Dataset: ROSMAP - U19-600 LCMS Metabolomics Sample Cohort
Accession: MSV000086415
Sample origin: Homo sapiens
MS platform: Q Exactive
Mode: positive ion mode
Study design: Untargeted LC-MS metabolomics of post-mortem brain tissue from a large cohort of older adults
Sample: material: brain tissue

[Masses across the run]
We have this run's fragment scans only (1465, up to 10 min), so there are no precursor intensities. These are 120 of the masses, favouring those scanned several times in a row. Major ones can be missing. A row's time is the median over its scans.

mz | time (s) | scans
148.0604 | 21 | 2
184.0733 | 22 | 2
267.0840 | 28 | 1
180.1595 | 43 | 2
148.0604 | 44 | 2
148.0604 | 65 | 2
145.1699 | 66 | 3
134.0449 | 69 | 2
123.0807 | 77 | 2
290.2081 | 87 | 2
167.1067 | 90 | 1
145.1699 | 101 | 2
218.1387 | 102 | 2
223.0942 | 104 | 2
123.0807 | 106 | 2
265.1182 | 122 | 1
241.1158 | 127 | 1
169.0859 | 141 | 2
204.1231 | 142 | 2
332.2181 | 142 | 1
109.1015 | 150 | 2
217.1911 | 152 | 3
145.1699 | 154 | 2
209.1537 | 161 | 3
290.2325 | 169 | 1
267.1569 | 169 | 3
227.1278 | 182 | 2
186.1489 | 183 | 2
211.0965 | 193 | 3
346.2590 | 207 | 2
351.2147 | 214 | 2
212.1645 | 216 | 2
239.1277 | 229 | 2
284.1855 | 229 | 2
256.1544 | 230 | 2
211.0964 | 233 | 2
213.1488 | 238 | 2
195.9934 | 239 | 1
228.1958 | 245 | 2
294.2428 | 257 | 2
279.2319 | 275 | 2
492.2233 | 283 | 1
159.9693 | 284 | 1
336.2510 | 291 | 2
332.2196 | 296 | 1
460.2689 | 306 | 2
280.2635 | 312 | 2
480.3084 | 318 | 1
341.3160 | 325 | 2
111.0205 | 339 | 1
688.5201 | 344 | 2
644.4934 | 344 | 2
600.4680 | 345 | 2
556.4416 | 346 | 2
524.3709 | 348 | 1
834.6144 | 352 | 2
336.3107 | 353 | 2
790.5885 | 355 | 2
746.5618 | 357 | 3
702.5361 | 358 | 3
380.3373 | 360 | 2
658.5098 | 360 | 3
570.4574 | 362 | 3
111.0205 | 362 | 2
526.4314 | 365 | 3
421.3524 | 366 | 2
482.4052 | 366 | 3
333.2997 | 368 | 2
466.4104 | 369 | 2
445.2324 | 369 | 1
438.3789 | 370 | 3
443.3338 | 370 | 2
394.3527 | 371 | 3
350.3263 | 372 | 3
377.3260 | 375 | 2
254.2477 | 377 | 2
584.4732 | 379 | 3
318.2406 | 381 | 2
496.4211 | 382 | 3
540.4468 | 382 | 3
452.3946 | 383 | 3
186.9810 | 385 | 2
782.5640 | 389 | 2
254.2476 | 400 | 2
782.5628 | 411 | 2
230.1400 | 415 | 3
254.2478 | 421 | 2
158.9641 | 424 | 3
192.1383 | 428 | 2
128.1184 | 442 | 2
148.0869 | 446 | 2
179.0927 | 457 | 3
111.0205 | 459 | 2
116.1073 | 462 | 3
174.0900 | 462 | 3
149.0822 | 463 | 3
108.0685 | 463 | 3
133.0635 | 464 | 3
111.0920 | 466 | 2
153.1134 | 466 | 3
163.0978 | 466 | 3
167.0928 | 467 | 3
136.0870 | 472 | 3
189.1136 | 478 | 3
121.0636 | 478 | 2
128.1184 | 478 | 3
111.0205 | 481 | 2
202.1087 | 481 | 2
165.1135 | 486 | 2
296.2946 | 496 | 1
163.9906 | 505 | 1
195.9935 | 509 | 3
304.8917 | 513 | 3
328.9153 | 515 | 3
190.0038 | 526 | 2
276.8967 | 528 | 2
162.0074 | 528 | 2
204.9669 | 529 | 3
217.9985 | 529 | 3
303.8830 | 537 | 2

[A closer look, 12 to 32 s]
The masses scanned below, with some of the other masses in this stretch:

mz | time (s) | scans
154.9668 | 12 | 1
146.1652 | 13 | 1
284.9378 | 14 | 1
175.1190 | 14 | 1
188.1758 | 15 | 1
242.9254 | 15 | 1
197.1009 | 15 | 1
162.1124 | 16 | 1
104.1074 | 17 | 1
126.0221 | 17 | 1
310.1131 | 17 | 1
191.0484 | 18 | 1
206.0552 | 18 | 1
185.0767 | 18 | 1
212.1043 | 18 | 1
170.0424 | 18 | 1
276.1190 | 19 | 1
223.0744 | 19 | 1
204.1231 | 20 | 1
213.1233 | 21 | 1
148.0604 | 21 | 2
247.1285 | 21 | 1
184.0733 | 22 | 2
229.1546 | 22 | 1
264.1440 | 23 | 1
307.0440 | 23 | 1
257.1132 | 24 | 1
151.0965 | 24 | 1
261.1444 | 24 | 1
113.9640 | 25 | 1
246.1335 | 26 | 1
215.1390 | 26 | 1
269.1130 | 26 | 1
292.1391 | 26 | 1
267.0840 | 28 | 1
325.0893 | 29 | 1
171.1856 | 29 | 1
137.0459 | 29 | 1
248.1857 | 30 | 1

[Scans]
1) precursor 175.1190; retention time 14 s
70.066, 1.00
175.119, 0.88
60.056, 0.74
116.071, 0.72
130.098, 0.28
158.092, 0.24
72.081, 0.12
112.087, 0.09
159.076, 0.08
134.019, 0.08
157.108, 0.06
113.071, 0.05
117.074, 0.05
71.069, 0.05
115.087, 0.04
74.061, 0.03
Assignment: Tentatively Arginine, NC(N)=NCCCC(N)C(=O)O (C6H14N4O2, [M+H]+).
Peak formulas, by exact mass: 70.066 = C4H8N+ | 72.081 = C4H10N+ | 112.087 = C5H10N3+ | 113.071 = C5H9N2O+ | 116.071 = C5H10NO2+ | 130.098 = C5H12N3O+ | 157.108 = C6H13N4O+ | 158.092 = C6H12N3O2+ | 175.119 = C6H15N4O2+ precursor
Candidates for C6H14N4O2 [M+H]+, with the chance of each: Arginine, NC(N)=NCCCC(N)C(=O)O 0.68 | something else 0.32

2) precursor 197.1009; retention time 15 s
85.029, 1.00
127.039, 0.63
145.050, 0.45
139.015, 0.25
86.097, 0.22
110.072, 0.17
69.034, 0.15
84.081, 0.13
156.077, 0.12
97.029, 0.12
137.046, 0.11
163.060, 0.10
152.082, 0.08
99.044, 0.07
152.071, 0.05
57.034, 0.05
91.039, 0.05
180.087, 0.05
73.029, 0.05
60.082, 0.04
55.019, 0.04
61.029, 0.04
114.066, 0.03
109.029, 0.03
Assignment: Comes out with scan 1, and together they fit one molecule, C6H14N4O2, as [M+H]+ there and [M+Na]+ here. From this scan alone: Fragments with one fitting formula: 137.046 C5H5N4O+. No formula scored well. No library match.

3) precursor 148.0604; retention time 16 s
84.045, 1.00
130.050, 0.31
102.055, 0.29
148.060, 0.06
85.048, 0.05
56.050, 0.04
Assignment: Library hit: glutamic acid; C5H9NO4; [M+H]+; OC(=O)CCC(N)C(=O)O. A positional isomer or stereoisomer could give the same spectrum.
Peak formulas, by exact mass: 56.050 = C3H6N+ | 84.045 = C4H6NO+ | 102.055 = C4H8NO2+ | 130.050 = C5H8NO3+ | 148.060 = C5H10NO4+ precursor

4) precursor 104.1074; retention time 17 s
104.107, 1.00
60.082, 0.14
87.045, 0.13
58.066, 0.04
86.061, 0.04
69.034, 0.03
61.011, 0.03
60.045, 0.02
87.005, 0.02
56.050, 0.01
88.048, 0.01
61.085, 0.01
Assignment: C5H14NO, seen as [M]+; assigned to Choline, C[N+](C)(C)CCO.

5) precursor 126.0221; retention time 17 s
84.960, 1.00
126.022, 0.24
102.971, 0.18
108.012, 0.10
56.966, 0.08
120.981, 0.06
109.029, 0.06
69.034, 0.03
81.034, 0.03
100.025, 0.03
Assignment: The ion is C2H8NO3S+. Much of the strong signal is not assigned to this ion.

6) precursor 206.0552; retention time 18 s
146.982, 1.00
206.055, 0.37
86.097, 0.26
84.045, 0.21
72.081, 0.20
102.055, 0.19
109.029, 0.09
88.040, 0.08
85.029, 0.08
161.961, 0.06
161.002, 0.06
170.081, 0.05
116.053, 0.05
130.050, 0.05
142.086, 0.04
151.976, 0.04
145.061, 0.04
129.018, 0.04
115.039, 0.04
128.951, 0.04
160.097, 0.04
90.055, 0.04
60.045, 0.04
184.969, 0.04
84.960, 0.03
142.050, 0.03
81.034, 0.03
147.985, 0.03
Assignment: Ion C5H14NNaO4P+, likely [M+Na]+ of C5H14NO4P; structure open.
Peak formulas, by exact mass: 72.081 = C4H10N+ | 84.045 = C4H6NO+ | 86.097 = C5H12N+ | 146.982 = C2H5NaO4P+ | 206.055 = C5H14NNaO4P+ precursor
Candidates for C5H14NO4P [M+Na]+, with the chance of each: Phosphocholine, C[N+](C)(C)CCOP(=O)([O-])O 0.27 | something else 0.73

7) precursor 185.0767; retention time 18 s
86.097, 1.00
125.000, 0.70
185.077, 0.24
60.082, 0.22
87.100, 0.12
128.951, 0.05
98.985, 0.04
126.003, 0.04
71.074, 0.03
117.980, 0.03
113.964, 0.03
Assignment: The ion is C5H15NO4P+. The selected precursor is its M+1 isotope peak.

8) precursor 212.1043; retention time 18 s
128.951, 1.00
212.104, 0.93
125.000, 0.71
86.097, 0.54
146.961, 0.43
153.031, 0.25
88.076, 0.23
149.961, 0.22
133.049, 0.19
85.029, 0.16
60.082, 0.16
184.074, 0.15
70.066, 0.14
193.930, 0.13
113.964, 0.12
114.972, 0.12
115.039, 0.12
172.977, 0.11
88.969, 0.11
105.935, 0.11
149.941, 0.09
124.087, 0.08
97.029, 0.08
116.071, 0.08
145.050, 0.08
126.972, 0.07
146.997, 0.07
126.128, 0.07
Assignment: Tentative composition C7H19NO4P+.

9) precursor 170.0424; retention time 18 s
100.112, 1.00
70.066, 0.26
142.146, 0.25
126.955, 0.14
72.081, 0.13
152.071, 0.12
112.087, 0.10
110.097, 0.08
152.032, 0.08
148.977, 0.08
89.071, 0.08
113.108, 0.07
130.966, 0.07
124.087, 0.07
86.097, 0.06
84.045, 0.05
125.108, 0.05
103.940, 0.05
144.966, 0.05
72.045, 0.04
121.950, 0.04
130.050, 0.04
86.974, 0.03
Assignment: Comes out with scan 3, and together they fit one molecule, C5H9NO4, as [M+H]+ there and [M+Na]+ here. So this ion is probably C5H9NNaO4+.

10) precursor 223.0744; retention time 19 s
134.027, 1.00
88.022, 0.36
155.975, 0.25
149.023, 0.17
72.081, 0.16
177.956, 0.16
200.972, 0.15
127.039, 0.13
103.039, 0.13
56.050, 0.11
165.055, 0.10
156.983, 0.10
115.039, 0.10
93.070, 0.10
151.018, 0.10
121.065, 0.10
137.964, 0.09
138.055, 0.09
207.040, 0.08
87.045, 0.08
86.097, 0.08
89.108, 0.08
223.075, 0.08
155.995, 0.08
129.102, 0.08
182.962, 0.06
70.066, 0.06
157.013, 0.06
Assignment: Tentatively Cystathionine, NC(CCSCC(N)C(=O)O)C(=O)O (C7H14N2O4S, [M+H]+).
Peak formulas, by exact mass: 56.050 = C3H6N+ | 70.066 = C4H8N+ | 72.081 = C4H10N+ | 86.097 = C5H12N+ | 87.045 = C4H7O2+ | 88.022 = C3H6NS+ | 89.108 = C4H13N2+ | 93.070 = C7H9+ | 103.039 = C4H7O3+ | 115.039 = C5H7O3+ | 127.039 = C6H7O3+ | 129.102 = C6H13N2O+ | 134.027 = C4H8NO2S+ | 138.055 = C7H8NO2+ | 151.018 = C3H7N2O3S+ | 223.075 = C7H15N2O4S+ precursor
Candidates for C7H14N2O4S [M+H]+, with the chance of each: Cystathionine, NC(CCSCC(N)C(=O)O)C(=O)O 0.57 | something else 0.43

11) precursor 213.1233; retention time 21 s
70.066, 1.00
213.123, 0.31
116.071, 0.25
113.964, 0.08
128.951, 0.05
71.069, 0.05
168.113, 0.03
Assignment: Tentatively Pro-Pro, O=C(O)C1CCCN1C(=O)C1CCCN1 or a related isomer (C10H16N2O3, [M+H]+).
Peak formulas, by exact mass: 70.066 = C4H8N+ | 116.071 = C5H10NO2+ | 213.123 = C10H17N2O3+ precursor

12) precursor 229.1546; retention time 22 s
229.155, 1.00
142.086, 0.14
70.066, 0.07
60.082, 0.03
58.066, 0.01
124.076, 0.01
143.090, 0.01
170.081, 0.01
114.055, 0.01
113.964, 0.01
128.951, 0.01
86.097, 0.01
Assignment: Likely Tmap, CC(C(=O)N1CCCC1C(=O)[O-])[N+](C)(C)C (C11H21N2O3, [M]+). Class: Carboxylic acids and derivatives.
Peak formulas, by exact mass: 58.066 = C3H8N+ | 60.082 = C3H10N+ protonated trimethylamine | 70.066 = C4H8N+ pyrrolinium (proline/pyrrolidine immonium) | 86.097 = C5H12N+ | 114.055 = C5H8NO2+ | 124.076 = C7H10NO+ | 142.086 = C7H12NO2+ | 170.081 = C8H12NO3+ | 229.155 = C11H21N2O3+ precursor
Candidates for C11H20N2O3 [M]+, with the chance of each: Tmap, CC(C(=O)N1CCCC1C(=O)[O-])[N+](C)(C)C 0.71 | something else 0.29

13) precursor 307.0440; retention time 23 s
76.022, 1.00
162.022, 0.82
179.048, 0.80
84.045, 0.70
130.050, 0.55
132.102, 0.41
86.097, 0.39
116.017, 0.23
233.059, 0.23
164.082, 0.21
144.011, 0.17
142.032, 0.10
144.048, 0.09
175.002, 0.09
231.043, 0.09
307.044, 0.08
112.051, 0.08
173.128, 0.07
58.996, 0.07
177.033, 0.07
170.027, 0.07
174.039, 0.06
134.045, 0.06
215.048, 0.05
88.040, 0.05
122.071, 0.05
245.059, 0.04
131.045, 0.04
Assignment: Fragments with one fitting formula: 130.050 C5H8NO3+, 122.071 C6H8N3+, 112.051 C4H6N3O+, 88.040 C3H6NO2+, 86.097 C5H12N+, 84.045 C4H6NO+. Commonly read as 86.097 (leucine or isoleucine immonium), 84.045 (glutamate or glutamine fragment), though other structures fit. No formula scored well. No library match.

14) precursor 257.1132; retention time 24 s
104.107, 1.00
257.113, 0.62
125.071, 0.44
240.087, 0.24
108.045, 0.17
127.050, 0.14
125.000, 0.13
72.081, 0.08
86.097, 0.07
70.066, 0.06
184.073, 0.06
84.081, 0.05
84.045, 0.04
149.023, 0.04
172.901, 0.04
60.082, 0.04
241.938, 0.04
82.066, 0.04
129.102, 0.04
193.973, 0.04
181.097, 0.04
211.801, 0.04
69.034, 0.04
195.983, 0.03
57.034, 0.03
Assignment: Tentatively 1-(beta-Ribofuranosyl)-1,4-dihydronicotinamide, NC(=O)C1=CN(C2OC(CO)C(O)C2O)C=CC1 (C11H16N2O5, [M+H]+).
Peak formulas, by exact mass: 60.082 = C3H10N+ | 70.066 = C4H8N+ | 72.081 = C4H10N+ | 82.066 = C5H8N+ | 84.045 = C4H6NO+ | 84.081 = C5H10N+ | 86.097 = C5H12N+ | 104.107 = C5H14NO+ | 108.045 = C6H6NO+ | 125.071 = C6H9N2O+ | 127.050 = C5H7N2O2+ | 149.023 = C8H5O3+ | 240.087 = C11H14NO5+ | 257.113 = C11H17N2O5+ precursor
Candidates for C11H16N2O5 [M+H]+, with the chance of each: 1-(beta-Ribofuranosyl)-1,4-dihydronicotinamide, NC(=O)C1=CN(C2OC(CO)C(O)C2O)C=CC1 0.61 | something else 0.39

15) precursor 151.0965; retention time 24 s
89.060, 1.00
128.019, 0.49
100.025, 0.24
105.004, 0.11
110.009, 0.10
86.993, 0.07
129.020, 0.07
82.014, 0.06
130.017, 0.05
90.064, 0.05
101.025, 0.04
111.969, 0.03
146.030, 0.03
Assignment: Likely Triethylene glycol, OCCOCCOCCO (C6H14O4, [M+H]+).
Peak formulas, by exact mass: 89.060 = C4H9O2+ (*CCOCCO)
Candidates for C6H14O4 [M+H]+, with the chance of each: Triethylene glycol, OCCOCCOCCO 0.78 | something else 0.22

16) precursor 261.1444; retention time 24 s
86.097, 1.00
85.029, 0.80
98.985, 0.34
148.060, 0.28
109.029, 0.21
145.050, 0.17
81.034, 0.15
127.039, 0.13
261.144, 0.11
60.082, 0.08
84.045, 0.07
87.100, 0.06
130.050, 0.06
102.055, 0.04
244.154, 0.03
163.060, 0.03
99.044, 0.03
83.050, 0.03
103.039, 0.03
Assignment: Ion C11H21N2O5+, likely [M+H]+ of C11H20N2O5; structure open.
Peak formulas, by exact mass: 60.082 = C3H10N+ | 81.034 = C5H5O+ | 84.045 = C4H6NO+ | 85.029 = C4H5O2+ | 86.097 = C5H12N+ | 109.029 = C6H5O2+ | 127.039 = C6H7O3+ | 130.050 = C5H8NO3+ | 145.050 = C6H9O4+ | 148.060 = C5H10NO4+ | 261.144 = C11H21N2O5+ precursor

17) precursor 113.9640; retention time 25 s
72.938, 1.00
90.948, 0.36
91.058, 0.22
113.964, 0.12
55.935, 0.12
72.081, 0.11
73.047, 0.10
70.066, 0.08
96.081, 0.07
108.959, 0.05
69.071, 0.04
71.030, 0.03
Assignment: Reads as iron adduct ion (FeC2H4NO+).

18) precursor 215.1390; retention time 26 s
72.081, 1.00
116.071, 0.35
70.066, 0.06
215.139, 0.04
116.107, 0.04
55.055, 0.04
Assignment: [M+H]+ of C10H18N2O3; probably Valylproline, CC(C)C(N)C(=O)N1CCCC1C(=O)O or a near isomer.
Peak formulas, by exact mass: 70.066 = C4H8N+ | 72.081 = C4H10N+ | 116.071 = C5H10NO2+ | 116.107 = C6H14NO+ | 215.139 = C10H19N2O3+ precursor

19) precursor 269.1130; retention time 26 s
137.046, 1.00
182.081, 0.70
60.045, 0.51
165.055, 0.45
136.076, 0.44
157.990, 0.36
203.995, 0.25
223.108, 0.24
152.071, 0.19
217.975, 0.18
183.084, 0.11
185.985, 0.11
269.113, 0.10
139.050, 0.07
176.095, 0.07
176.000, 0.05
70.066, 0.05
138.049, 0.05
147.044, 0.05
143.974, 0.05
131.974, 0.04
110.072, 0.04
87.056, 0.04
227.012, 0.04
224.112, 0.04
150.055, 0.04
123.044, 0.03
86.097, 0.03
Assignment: Tentatively Ser-Tyr, NC(CO)C(=O)NC(Cc1ccc(O)cc1)C(=O)O or a related isomer (C12H16N2O5, [M+H]+). Class: Carboxylic acids and derivatives.
Peak formulas, by exact mass: 60.045 = C2H6NO+ | 70.066 = C4H8N+ | 87.056 = C3H7N2O+ | 136.076 = C8H10NO+ | 147.044 = C9H7O2+ | 152.071 = C8H10NO2+ | 165.055 = C9H9O3+ | 182.081 = C9H12NO3+ | 223.108 = C11H15N2O3+ | 269.113 = C12H17N2O5+ precursor

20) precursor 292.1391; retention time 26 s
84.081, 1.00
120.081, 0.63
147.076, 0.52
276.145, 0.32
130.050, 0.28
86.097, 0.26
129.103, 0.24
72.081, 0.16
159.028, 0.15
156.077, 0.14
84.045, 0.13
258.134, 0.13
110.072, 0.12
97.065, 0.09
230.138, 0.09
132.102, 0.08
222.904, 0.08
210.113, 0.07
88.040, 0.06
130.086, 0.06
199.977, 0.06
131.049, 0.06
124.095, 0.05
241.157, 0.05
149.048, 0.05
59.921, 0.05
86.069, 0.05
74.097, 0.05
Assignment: The ion is C12H22NO7+. This scan alone may not settle the call.
Peak formulas, by exact mass: 72.081 = C4H10N+ | 74.097 = C4H12N+ | 84.045 = C4H6NO+ | 84.081 = C5H10N+ | 86.097 = C5H12N+ | 88.040 = C3H6NO2+ | 97.065 = C6H9O+ | 120.081 = C8H10N+ | 130.050 = C5H8NO3+ | 130.086 = C6H12NO2+ | 131.049 = C9H7O+ | 132.102 = C6H14NO2+ | 210.113 = C11H16NO3+ | 230.138 = C11H20NO4+

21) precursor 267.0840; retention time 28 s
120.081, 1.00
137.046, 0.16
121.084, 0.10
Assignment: Fragments with one fitting formula: 137.046 C5H5N4O+, 120.081 C8H10N+. Commonly read as 120.081 (phenylalanine immonium), though other structures fit. Candidate ion formulas, none certain: C9H11N6O4+ 0.24. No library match.

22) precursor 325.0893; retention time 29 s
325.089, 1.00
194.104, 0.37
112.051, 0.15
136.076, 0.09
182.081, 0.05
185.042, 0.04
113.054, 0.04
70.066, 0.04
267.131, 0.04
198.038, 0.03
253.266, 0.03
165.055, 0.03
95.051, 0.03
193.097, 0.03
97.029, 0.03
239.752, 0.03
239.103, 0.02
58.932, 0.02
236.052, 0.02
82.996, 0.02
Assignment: Fragments with one fitting formula: 136.076 C8H10NO+, 112.051 C4H6N3O+, 97.029 C5H5O2+. Commonly read as 136.076 (tyrosine immonium), though other structures fit. No formula scored well. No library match.

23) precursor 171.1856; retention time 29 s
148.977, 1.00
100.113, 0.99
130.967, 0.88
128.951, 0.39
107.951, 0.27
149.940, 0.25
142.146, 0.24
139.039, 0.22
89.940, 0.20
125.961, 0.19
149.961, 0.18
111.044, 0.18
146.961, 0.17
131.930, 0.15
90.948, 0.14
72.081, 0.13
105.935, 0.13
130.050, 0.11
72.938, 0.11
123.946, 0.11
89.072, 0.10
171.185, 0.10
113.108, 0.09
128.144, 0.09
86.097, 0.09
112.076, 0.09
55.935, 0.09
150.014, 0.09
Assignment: Ion C10H23N2+, likely [M+H]+ of C10H22N2; structure open. Much of the strong signal is not assigned to this ion.

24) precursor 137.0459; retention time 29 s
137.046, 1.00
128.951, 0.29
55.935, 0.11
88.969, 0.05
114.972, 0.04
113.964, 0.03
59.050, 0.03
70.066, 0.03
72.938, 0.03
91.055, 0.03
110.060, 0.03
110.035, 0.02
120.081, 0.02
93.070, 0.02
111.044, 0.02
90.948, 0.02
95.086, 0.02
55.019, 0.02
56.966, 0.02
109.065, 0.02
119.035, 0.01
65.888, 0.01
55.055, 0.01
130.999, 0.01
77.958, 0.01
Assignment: Ion C5H5N4O+, likely [M+H]+ of C5H4N4O; structure open.

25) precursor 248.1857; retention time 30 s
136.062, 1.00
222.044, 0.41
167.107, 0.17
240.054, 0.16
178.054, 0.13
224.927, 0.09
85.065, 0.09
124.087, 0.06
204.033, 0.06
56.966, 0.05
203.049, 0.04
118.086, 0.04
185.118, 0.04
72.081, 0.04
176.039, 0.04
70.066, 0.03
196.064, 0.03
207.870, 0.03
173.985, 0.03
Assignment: Tentative composition C12H26NO4+. This scan alone may not settle the call.

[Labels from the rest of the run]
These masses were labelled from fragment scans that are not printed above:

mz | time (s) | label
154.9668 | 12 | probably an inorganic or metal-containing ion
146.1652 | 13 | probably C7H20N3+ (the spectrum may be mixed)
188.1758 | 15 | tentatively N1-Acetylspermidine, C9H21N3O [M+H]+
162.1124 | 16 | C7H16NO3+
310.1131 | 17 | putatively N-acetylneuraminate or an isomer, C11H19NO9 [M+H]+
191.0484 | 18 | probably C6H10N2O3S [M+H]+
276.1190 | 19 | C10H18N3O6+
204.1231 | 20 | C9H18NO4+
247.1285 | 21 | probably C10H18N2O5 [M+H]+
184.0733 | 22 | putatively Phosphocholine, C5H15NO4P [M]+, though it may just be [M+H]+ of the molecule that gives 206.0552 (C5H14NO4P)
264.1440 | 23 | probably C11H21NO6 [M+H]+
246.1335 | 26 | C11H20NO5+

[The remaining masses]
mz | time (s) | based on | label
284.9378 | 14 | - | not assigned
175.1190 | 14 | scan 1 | tentatively Arginine, C6H14N4O2 [M+H]+
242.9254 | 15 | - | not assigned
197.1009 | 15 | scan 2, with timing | probably [M+Na]+ of the molecule that gives 175.1190 (tentatively Arginine)
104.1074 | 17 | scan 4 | likely Choline, C5H14NO [M]+
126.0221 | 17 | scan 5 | probably C2H8NO3S+ (the spectrum may be mixed)
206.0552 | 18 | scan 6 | probably C5H14NO4P [M+Na]+
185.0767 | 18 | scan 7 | perhaps an isotope peak of C5H15NO4P+
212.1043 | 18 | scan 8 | tentatively C7H19NO4P+
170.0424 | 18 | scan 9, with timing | probably [M+Na]+ of the molecule that gives 148.0604 (putatively glutamic acid)
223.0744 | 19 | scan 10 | tentatively Cystathionine, C7H14N2O4S [M+H]+
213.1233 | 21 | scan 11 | tentatively Pro-Pro or an isomer, C10H16N2O3 [M+H]+
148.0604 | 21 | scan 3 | putatively glutamic acid, C5H9NO4 [M+H]+
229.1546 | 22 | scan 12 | likely Tmap, C11H21N2O3 [M]+
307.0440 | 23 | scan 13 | not assigned
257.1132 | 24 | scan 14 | tentatively 1-(beta-Ribofuranosyl)-1,4-dihydronicotinamide, C11H16N2O5 [M+H]+
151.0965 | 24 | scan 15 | likely Triethylene glycol, C6H14O4 [M+H]+, usually a lab contaminant
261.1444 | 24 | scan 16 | probably C11H20N2O5 [M+H]+
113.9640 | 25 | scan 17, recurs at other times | probably an iron adduct ion (perhaps background, or a peak's tail)
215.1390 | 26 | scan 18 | likely Valylproline or an isomer, C10H18N2O3 [M+H]+
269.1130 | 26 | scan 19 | tentatively Ser-Tyr or an isomer, C12H16N2O5 [M+H]+
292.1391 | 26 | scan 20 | probably C12H22NO7+
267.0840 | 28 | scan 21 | not assigned
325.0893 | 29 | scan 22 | not assigned
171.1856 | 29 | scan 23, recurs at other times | probably C10H22N2 [M+H]+ (the spectrum may be mixed) (perhaps background, or a peak's tail)
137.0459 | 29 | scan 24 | probably C5H4N4O [M+H]+
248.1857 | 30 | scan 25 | tentatively C12H26NO4+

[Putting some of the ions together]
- At 14 s, 2 masses probably come from one molecule, tentatively Arginine (C6H14N4O2): 175.1190 [M+H]+ and 197.1009 [M+Na]+.
- At 21 s, 2 masses probably come from one molecule, putatively glutamic acid (C5H9NO4): 148.0604 [M+H]+ and 170.0424 [M+Na]+.